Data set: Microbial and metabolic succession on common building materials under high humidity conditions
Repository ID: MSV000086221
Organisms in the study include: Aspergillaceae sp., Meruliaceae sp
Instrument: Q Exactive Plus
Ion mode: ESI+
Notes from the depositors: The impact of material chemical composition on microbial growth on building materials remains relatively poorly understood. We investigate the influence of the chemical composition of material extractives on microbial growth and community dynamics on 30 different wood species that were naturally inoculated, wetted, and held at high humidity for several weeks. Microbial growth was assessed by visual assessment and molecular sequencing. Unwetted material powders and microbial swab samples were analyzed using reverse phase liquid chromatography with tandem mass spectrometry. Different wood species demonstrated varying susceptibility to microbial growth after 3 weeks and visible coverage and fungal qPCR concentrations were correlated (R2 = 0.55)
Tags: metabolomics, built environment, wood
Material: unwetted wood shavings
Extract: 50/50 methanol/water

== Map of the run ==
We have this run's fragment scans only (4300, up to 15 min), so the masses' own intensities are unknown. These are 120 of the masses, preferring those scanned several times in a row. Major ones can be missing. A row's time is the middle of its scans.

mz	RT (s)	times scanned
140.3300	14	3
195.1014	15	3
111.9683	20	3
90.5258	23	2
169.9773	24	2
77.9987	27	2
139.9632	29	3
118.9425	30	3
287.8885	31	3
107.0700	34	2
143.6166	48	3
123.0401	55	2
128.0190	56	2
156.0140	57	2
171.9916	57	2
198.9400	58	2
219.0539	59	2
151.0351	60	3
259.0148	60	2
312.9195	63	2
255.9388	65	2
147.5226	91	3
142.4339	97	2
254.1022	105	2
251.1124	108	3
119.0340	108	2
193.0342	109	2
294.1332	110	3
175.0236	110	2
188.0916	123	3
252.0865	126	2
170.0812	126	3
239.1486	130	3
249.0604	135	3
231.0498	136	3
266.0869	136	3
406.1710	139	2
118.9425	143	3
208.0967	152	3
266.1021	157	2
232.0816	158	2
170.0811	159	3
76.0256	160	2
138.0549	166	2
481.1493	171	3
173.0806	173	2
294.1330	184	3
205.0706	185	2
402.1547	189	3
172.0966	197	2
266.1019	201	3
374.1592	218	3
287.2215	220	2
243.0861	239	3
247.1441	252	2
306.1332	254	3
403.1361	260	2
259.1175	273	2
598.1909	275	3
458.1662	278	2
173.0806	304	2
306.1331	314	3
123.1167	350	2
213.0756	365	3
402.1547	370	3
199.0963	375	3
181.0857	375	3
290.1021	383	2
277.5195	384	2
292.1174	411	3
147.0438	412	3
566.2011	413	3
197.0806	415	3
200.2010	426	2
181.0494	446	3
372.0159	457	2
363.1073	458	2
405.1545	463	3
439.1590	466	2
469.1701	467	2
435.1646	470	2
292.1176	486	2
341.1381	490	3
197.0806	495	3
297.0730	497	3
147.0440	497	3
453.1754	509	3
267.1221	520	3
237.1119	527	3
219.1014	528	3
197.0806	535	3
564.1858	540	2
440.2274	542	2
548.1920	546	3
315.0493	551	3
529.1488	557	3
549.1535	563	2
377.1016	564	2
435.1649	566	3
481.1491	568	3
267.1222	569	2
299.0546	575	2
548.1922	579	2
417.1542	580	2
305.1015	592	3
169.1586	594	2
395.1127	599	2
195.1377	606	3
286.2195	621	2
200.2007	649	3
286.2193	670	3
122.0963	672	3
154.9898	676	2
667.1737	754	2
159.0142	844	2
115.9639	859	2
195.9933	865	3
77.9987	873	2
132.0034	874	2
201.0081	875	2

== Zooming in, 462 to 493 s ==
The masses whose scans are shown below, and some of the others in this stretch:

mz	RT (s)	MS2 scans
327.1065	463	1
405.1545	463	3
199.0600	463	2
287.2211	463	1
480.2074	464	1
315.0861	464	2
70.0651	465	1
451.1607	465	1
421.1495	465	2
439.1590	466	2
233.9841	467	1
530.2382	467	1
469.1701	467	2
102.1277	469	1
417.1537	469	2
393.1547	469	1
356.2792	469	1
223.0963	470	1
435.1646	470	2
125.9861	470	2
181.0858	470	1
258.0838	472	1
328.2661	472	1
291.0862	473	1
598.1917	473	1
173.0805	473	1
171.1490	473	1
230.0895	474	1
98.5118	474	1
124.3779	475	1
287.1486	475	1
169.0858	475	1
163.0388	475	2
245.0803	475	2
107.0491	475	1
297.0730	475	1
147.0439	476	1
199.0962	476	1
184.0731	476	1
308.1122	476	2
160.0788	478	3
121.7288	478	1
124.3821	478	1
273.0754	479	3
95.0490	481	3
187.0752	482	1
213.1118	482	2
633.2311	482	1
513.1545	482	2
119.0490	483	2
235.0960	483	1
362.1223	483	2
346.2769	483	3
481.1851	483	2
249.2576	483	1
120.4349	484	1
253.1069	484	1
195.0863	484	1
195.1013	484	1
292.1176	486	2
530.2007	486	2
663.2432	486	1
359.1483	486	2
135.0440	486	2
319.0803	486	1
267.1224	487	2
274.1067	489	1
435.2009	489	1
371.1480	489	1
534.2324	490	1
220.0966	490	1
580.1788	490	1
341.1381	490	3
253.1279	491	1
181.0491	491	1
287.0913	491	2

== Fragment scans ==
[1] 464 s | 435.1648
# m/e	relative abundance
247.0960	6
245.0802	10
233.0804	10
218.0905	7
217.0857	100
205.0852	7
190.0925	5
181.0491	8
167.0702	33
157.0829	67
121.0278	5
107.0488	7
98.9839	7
Small ions: 167.0702 C9H11O3+, 107.0488 C7H7O+.

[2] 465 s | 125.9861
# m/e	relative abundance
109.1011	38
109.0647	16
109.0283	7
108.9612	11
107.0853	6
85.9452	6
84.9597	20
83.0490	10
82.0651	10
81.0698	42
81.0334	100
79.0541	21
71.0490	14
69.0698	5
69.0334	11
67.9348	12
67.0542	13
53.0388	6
Unassigned.

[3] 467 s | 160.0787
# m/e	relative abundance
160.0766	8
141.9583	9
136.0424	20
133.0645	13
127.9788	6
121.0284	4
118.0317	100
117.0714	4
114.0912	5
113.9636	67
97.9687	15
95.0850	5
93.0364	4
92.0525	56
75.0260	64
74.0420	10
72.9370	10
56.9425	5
Precursor loses C3H6 to 118.0317. Small ions: 95.0850 C7H11+.

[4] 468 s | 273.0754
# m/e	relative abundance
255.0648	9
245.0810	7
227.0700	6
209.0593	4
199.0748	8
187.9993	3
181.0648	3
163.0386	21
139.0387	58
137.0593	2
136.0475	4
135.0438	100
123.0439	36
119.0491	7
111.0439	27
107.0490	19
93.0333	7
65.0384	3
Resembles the [M+H]+ spectrum of Dihydrodaidzein (O=C1c2ccc(O)cc2OCC1c1ccc(O)cc1, m/z 257.0808); the precursor differs by +O. That gives C15H12O5 ([M+H]+). Suggests an extra oxygen (hydroxylated or oxidized form). The formula is firmer than the structure.
Peak assignments: 93.0333: C6H5O+; 107.0490: C7H7O+; 111.0439: C6H7O2+; 119.0491: C8H7O+; 123.0439: C7H7O2+; 135.0438: C8H7O2+; 137.0593: C8H9O2+; 139.0387: C7H7O3+; 163.0386: C9H7O3+; 181.0648: C13H9O+; 199.0748: C13H11O2+; 209.0593: C14H9O2+; 227.0700: C14H11O3+; 245.0810: C14H13O4+; 255.0648: C15H11O4+

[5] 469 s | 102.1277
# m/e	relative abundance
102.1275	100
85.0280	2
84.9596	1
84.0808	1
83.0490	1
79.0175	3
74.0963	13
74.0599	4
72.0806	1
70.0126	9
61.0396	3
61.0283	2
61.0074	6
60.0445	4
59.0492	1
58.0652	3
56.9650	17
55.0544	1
Ion formula C6H16N+; adduct and structure open.

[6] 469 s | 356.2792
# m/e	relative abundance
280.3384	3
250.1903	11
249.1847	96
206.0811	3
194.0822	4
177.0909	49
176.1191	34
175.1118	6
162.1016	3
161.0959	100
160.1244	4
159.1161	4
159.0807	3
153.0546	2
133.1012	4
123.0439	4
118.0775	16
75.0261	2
[M+NH4]+ of C20H34O4; best candidate, uncertain: 1,4-bis(2-tert-butylperoxypropan-2-yl)benzene, CC(C)(C)OOC(C)(C)c1ccc(C(C)(C)OOC(C)(C)C)cc1. (p = 0.57).
Peak assignments: 118.0775: C9H10+•; 123.0439: C7H7O2+; 161.0959: C11H13O+; 175.1118: C12H15O+; 176.1191: C12H16O+•; 177.0909: C11H13O2+
Ranked candidates for C20H34O4 [M+NH4]+: 1,4-bis(2-tert-butylperoxypropan-2-yl)benzene, CC(C)(C)OOC(C)(C)c1ccc(C(C)(C)OOC(C)(C)C)cc1 (57%); none of these (43%)

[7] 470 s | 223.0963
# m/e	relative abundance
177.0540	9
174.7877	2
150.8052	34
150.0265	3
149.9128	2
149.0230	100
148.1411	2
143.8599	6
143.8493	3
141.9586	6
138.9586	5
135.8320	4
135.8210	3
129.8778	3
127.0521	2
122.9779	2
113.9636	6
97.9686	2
Ion formula C12H15O4+; adduct and structure open. Possibly formed in the source. (p = 1.00).
Peak assignments: 149.0230: C8H5O3+; 177.0540: C10H9O3+

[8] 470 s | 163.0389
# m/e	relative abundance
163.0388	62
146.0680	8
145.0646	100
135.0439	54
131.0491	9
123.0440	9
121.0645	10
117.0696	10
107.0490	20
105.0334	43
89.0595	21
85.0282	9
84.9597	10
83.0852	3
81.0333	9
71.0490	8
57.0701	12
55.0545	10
Ion formula C9H7O3+; adduct and structure open. A better scan would help confirm this.

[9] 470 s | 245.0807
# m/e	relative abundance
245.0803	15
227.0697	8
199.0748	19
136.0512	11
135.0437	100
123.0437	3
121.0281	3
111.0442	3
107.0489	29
Neutral formula C14H12O4 ([M+H]+); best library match piceatannol, SMILES Oc1cc(O)cc(C=Cc2ccc(O)c(O)c2)c1.
Peak assignments: 107.0489: C7H7O+; 111.0442: C6H7O2+; 121.0281: C7H5O2+; 123.0437: C7H7O2+; 135.0437: C8H7O2+; 136.0512: C8H8O2+•; 199.0748: C13H11O2+; 227.0697: C14H11O3+; 245.0803: C14H13O4+ (precursor)

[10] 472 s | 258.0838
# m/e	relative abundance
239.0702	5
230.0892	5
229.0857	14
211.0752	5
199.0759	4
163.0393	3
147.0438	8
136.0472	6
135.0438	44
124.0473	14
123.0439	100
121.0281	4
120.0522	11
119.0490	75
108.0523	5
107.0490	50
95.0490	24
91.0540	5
Ion C15H13O4+, likely [M+H]+ of C15H12O4; structure open. What was isolated is the M+1 isotope of that ion. (p = 0.89)

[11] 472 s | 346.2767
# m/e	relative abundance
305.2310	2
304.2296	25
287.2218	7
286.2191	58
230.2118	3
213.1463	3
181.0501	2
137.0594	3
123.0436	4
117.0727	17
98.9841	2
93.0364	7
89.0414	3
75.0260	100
Formula candidates: C19H40NO2S+ 0.15. Precursor loses C3H6 to 304.2296.

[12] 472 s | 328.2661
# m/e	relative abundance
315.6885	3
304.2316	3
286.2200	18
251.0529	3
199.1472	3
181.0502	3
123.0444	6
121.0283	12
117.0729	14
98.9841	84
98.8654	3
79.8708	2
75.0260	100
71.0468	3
Precursor loses C3H6 to 286.2200. Small ions: 123.0444 C7H7O2+.

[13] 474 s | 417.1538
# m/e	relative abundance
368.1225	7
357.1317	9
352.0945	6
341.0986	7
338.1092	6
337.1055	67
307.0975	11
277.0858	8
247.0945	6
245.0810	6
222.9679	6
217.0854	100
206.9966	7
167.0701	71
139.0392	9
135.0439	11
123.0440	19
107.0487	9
Best ion formula, uncertain: C22H25O8+. (p = 0.57).
Peak assignments: 107.0487: C7H7O+; 123.0440: C7H7O2+; 135.0439: C8H7O2+; 139.0392: C7H7O3+; 167.0701: C9H11O3+; 217.0854: C13H13O3+; 245.0810: C14H13O4+; 337.1055: C20H17O5+; 357.1317: C20H21O6+

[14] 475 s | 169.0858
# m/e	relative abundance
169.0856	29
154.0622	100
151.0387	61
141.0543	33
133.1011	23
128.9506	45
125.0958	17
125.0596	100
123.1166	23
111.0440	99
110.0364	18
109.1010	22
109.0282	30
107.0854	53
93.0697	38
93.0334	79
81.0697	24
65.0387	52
Ion C9H13O3+, likely [M+H]+ of C9H12O3; structure open. (p = 0.81).
Peak assignments: 65.0387: C5H5+; 81.0697: C6H9+; 93.0334: C6H5O+; 93.0697: C7H9+; 107.0854: C8H11+; 109.0282: C6H5O2+; 110.0364: C6H6O2+•; 111.0440: C6H7O2+; 125.0596: C7H9O2+; 125.0958: C8H13O+; 141.0543: C7H9O3+; 154.0622: C8H10O3+•; 169.0856: C9H13O3+ (precursor)

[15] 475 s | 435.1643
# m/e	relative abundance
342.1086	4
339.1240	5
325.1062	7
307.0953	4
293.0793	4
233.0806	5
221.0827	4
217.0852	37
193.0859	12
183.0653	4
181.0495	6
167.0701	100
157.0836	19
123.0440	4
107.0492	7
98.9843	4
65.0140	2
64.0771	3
Small ions: 167.0701 C9H11O3+, 107.0492 C7H7O+.

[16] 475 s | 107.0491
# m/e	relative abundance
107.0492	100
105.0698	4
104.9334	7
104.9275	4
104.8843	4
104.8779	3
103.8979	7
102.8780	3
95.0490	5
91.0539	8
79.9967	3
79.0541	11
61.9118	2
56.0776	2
Ion formula C7H7O+; adduct and structure open. Possibly formed in the source.

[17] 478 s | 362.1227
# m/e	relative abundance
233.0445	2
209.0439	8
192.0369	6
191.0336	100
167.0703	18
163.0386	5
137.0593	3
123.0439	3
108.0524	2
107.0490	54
Best ion formula, uncertain: C18H20NO7+. Another ion of the same compound would help confirm this. (p = 0.52).
Peak assignments: 107.0490: C7H7O+; 163.0386: C9H7O3+; 167.0703: C9H11O3+; 191.0336: C10H7O4+; 209.0439: C10H9O5+

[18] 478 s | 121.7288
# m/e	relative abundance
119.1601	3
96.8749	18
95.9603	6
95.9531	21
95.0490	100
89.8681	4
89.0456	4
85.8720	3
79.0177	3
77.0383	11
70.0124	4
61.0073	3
Not annotated.

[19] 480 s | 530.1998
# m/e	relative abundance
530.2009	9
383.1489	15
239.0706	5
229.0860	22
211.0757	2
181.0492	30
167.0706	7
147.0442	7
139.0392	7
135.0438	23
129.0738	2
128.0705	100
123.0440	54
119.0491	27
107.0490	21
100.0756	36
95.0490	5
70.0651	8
Formula candidates: C27H32NO10+ 0.12. Small ions: 167.0706 C9H11O3+, 139.0392 C7H7O3+, 128.0705 C6H10NO2+, 123.0440 C7H7O2+, 107.0490 C7H7O+, 100.0756 C5H10NO+, 95.0490 C6H7O+, 70.0651 C4H8N+.

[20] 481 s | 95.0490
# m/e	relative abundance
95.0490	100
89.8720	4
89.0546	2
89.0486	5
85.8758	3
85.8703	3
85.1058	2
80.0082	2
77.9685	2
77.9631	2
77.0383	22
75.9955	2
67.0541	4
Ion C6H7O+, likely [M+H]+ of C6H6O; structure open. (p = 0.83).
Peak assignments: 67.0541: C5H7+; 77.0383: C6H5+; 95.0490: C6H7O+ (precursor)
Ranked candidates for C6H6O [M+H]+: Phenol, Oc1ccccc1 (22%); Oxepine, C1=CC=COC=C1 (6%); Benzene oxide, C1=CC2OC2C=C1 (5%); none of these (67%)

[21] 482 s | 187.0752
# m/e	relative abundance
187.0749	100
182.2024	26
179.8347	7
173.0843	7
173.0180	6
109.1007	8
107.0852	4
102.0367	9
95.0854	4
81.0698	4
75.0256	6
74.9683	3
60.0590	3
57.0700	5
Ion formula C12H11O2+; adduct and structure open. Possibly formed in the source.

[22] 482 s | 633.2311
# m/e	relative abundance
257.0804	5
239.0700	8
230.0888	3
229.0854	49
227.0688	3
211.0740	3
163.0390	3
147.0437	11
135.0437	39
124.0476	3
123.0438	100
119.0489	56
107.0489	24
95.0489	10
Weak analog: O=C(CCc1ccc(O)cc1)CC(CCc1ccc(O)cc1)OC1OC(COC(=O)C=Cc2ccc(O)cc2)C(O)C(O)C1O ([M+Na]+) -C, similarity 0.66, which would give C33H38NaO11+. Small ions: 123.0438 C7H7O2+, 107.0489 C7H7O+, 95.0489 C6H7O+.

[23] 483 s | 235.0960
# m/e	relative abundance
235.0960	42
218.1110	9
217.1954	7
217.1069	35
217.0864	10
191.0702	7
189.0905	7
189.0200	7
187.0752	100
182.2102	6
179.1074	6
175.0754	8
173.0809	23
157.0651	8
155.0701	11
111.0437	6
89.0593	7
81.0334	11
Ion formula C13H15O4+; adduct and structure open. (p = 0.99).
Peak assignments: 81.0334: C5H5O+; 89.0593: C4H9O2+; 111.0437: C6H7O2+; 155.0701: C8H11O3+; 157.0651: C11H9O+; 175.0754: C11H11O2+; 179.1074: C11H15O2+; 187.0752: C12H11O2+; 189.0905: C12H13O2+; 191.0702: C11H11O3+; 217.0864: C13H13O3+; 235.0960: C13H15O4+ (precursor)

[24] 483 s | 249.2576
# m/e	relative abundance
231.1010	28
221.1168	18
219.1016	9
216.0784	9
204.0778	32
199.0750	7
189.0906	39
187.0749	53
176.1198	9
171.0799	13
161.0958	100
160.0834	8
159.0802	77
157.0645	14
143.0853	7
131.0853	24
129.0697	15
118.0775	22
Unassigned.

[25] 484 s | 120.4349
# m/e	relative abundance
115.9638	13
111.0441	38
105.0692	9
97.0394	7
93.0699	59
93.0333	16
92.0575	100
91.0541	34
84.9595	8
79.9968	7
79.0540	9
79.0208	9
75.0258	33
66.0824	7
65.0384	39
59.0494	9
Not annotated.

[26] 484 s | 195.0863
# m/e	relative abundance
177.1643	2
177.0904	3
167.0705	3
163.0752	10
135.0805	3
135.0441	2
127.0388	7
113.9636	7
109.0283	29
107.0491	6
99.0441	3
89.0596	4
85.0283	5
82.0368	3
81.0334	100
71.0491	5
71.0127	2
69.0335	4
Ion C7H15O6+, likely [M+H]+ of C7H14O6; structure open. (p = 0.98). Likely class: Organooxygen compounds.
Peak assignments: 71.0491: C4H7O+; 81.0334: C5H5O+; 85.0283: C4H5O2+; 89.0596: C4H9O2+; 109.0283: C6H5O2+; 127.0388: C6H7O3+
Ranked candidates for C7H14O6 [M+H]+: Quebrachitol, COC1C(O)C(O)C(O)C(O)C1O (21%); none of these (79%)

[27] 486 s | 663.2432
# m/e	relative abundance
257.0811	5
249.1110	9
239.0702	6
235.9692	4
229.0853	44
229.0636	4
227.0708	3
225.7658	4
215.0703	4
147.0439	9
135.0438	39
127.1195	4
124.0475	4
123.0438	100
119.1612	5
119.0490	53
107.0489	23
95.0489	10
Best ion formula, uncertain: C36H39O12+. (p = 0.54).
Peak assignments: 95.0489: C6H7O+; 107.0489: C7H7O+; 119.0490: C8H7O+; 123.0438: C7H7O2+; 135.0438: C8H7O2+; 147.0439: C9H7O2+; 229.0853: C14H13O3+; 239.0702: C15H11O3+; 249.1110: C14H17O4+; 257.0811: C15H13O4+

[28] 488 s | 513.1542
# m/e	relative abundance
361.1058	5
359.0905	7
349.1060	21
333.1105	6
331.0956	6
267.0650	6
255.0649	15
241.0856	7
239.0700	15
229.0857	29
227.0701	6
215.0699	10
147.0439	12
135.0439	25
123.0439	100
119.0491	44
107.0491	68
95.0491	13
Ion C30H25O8+, likely [M+H]+ of C30H24O8; structure open. (p = 0.96).
Peak assignments: 95.0491: C6H7O+; 107.0491: C7H7O+; 119.0491: C8H7O+; 123.0439: C7H7O2+; 135.0439: C8H7O2+; 147.0439: C9H7O2+; 215.0699: C13H11O3+; 227.0701: C14H11O3+; 229.0857: C14H13O3+; 239.0700: C15H11O3+; 241.0856: C15H13O3+; 255.0649: C15H11O4+; 267.0650: C16H11O4+; 331.0956: C21H15O4+; 333.1105: C21H17O4+; 349.1060: C21H17O5+; 359.0905: C22H15O5+; 361.1058: C22H17O5+

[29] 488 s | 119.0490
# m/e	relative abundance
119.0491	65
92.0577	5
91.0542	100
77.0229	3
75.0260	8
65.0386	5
Ion formula C8H7O+; adduct and structure open. (p = 1.00).
Peak assignments: 65.0386: C5H5+; 91.0542: C7H7+; 119.0491: C8H7O+ (precursor)

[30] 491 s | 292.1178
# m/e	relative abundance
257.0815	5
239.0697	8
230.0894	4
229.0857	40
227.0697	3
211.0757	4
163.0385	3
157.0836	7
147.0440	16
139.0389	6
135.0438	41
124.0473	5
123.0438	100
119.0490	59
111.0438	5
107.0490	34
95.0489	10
Ion C15H18NO5+, likely [M+NH4]+ of C15H14O5; structure open. (p = 0.99).
Peak assignments: 95.0489: C6H7O+; 107.0490: C7H7O+; 111.0438: C6H7O2+; 119.0490: C8H7O+; 123.0438: C7H7O2+; 135.0438: C8H7O2+; 139.0389: C7H7O3+; 147.0440: C9H7O2+; 211.0757: C14H11O2+; 229.0857: C14H13O3+; 239.0697: C15H11O3+; 257.0815: C15H13O4+

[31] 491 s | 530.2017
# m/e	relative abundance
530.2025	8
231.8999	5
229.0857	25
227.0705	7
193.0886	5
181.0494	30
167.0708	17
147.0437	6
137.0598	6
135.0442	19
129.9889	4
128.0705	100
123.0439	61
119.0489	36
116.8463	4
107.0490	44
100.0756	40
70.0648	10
The ion is best explained as C27H32NO10+.
Peak assignments: 107.0490: C7H7O+; 119.0489: C8H7O+; 123.0439: C7H7O2+; 135.0442: C8H7O2+; 137.0598: C8H9O2+; 147.0437: C9H7O2+; 167.0708: C9H11O3+; 181.0494: C9H9O4+; 227.0705: C14H11O3+; 229.0857: C14H13O3+; 530.2025: C27H32NO10+ (precursor)

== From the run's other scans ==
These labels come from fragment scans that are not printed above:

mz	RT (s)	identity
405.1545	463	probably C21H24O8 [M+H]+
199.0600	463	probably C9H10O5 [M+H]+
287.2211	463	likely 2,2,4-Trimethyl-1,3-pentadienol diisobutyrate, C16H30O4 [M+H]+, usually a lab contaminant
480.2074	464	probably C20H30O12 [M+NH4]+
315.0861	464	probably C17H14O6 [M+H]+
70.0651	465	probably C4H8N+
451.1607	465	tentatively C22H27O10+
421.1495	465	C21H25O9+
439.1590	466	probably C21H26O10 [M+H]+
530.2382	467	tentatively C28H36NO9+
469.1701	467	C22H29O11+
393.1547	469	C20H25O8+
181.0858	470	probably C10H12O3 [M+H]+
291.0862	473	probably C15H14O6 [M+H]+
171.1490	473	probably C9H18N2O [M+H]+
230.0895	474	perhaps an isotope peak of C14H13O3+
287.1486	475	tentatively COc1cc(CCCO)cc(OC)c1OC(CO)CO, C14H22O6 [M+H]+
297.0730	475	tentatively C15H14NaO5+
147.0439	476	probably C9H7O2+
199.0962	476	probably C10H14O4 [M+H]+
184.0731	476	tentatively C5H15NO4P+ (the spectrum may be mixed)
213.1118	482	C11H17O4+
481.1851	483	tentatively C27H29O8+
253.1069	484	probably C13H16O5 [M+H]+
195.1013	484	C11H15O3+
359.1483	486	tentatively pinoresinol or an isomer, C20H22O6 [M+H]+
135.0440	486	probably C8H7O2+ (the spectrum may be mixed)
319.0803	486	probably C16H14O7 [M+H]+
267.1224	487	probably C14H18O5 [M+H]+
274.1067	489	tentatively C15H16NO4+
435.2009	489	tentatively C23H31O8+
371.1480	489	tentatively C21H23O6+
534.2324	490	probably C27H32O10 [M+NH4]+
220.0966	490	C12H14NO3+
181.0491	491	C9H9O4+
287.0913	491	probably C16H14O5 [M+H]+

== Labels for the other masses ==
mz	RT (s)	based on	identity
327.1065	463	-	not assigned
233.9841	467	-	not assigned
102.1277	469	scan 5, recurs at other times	probably C6H16N+ (perhaps background, or a peak's tail)
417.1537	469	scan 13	tentatively C22H25O8+
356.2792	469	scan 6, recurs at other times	tentatively 1,4-bis(2-tert-butylperoxypropan-2-yl)benzene, C20H34O4 [M+NH4]+, usually a lab contaminant (perhaps background, or a peak's tail)
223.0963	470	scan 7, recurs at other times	C12H15O4+ (perhaps background, or a peak's tail)
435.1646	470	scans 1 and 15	not assigned
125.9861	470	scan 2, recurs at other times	not assigned (perhaps background, or a peak's tail)
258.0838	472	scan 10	perhaps an isotope peak of C15H13O4+
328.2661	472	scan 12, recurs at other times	not assigned (perhaps background, or a peak's tail)
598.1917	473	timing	probably [2M+NH4]+ of the molecule that gives 291.0862 (C15H14O6)
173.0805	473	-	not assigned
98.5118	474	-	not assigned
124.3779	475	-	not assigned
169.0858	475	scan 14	probably C9H12O3 [M+H]+
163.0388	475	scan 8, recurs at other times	probably C9H7O3+ (perhaps background, or a peak's tail)
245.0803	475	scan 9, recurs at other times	putatively piceatannol, C14H12O4 [M+H]+ (perhaps background, or a peak's tail)
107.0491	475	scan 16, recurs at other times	probably C7H7O+ (perhaps background, or a peak's tail)
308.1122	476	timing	probably [M+NH4]+ of the molecule that gives 291.0862 (C15H14O6)
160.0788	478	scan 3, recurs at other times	not assigned (perhaps background, or a peak's tail)
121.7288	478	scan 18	not assigned
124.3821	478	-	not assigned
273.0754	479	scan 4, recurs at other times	probably C15H12O5 [M+H]+ (perhaps background, or a peak's tail)
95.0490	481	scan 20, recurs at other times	probably C6H6O [M+H]+ (perhaps background, or a peak's tail)
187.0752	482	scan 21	probably C12H11O2+
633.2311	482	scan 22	not assigned
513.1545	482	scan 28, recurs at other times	probably C30H24O8 [M+H]+ (perhaps background, or a peak's tail)
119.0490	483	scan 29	C8H7O+
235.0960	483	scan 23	C13H15O4+
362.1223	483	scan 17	tentatively C18H20NO7+
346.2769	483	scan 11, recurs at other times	not assigned (perhaps background, or a peak's tail)
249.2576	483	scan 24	not assigned
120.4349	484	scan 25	not assigned
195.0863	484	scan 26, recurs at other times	probably C7H14O6 [M+H]+ (perhaps background, or a peak's tail)
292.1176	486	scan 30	probably C15H14O5 [M+NH4]+
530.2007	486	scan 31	C27H32NO10+
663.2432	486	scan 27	tentatively C36H39O12+
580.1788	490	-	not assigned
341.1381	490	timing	probably [M+H-H2O]+ of the molecule that gives 359.1483 (tentatively pinoresinol or an isomer)
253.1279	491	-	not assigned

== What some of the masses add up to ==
- At 473 s, 3 masses probably come from one molecule, C15H14O6: 291.0862 [M+H]+, 308.1122 [M+NH4]+ and 598.1917 [2M+NH4]+.
- At 486 s, 2 masses probably come from one molecule, tentatively pinoresinol or an isomer (C20H22O6): 359.1483 [M+H]+ and 341.1381 [M+H-H2O]+.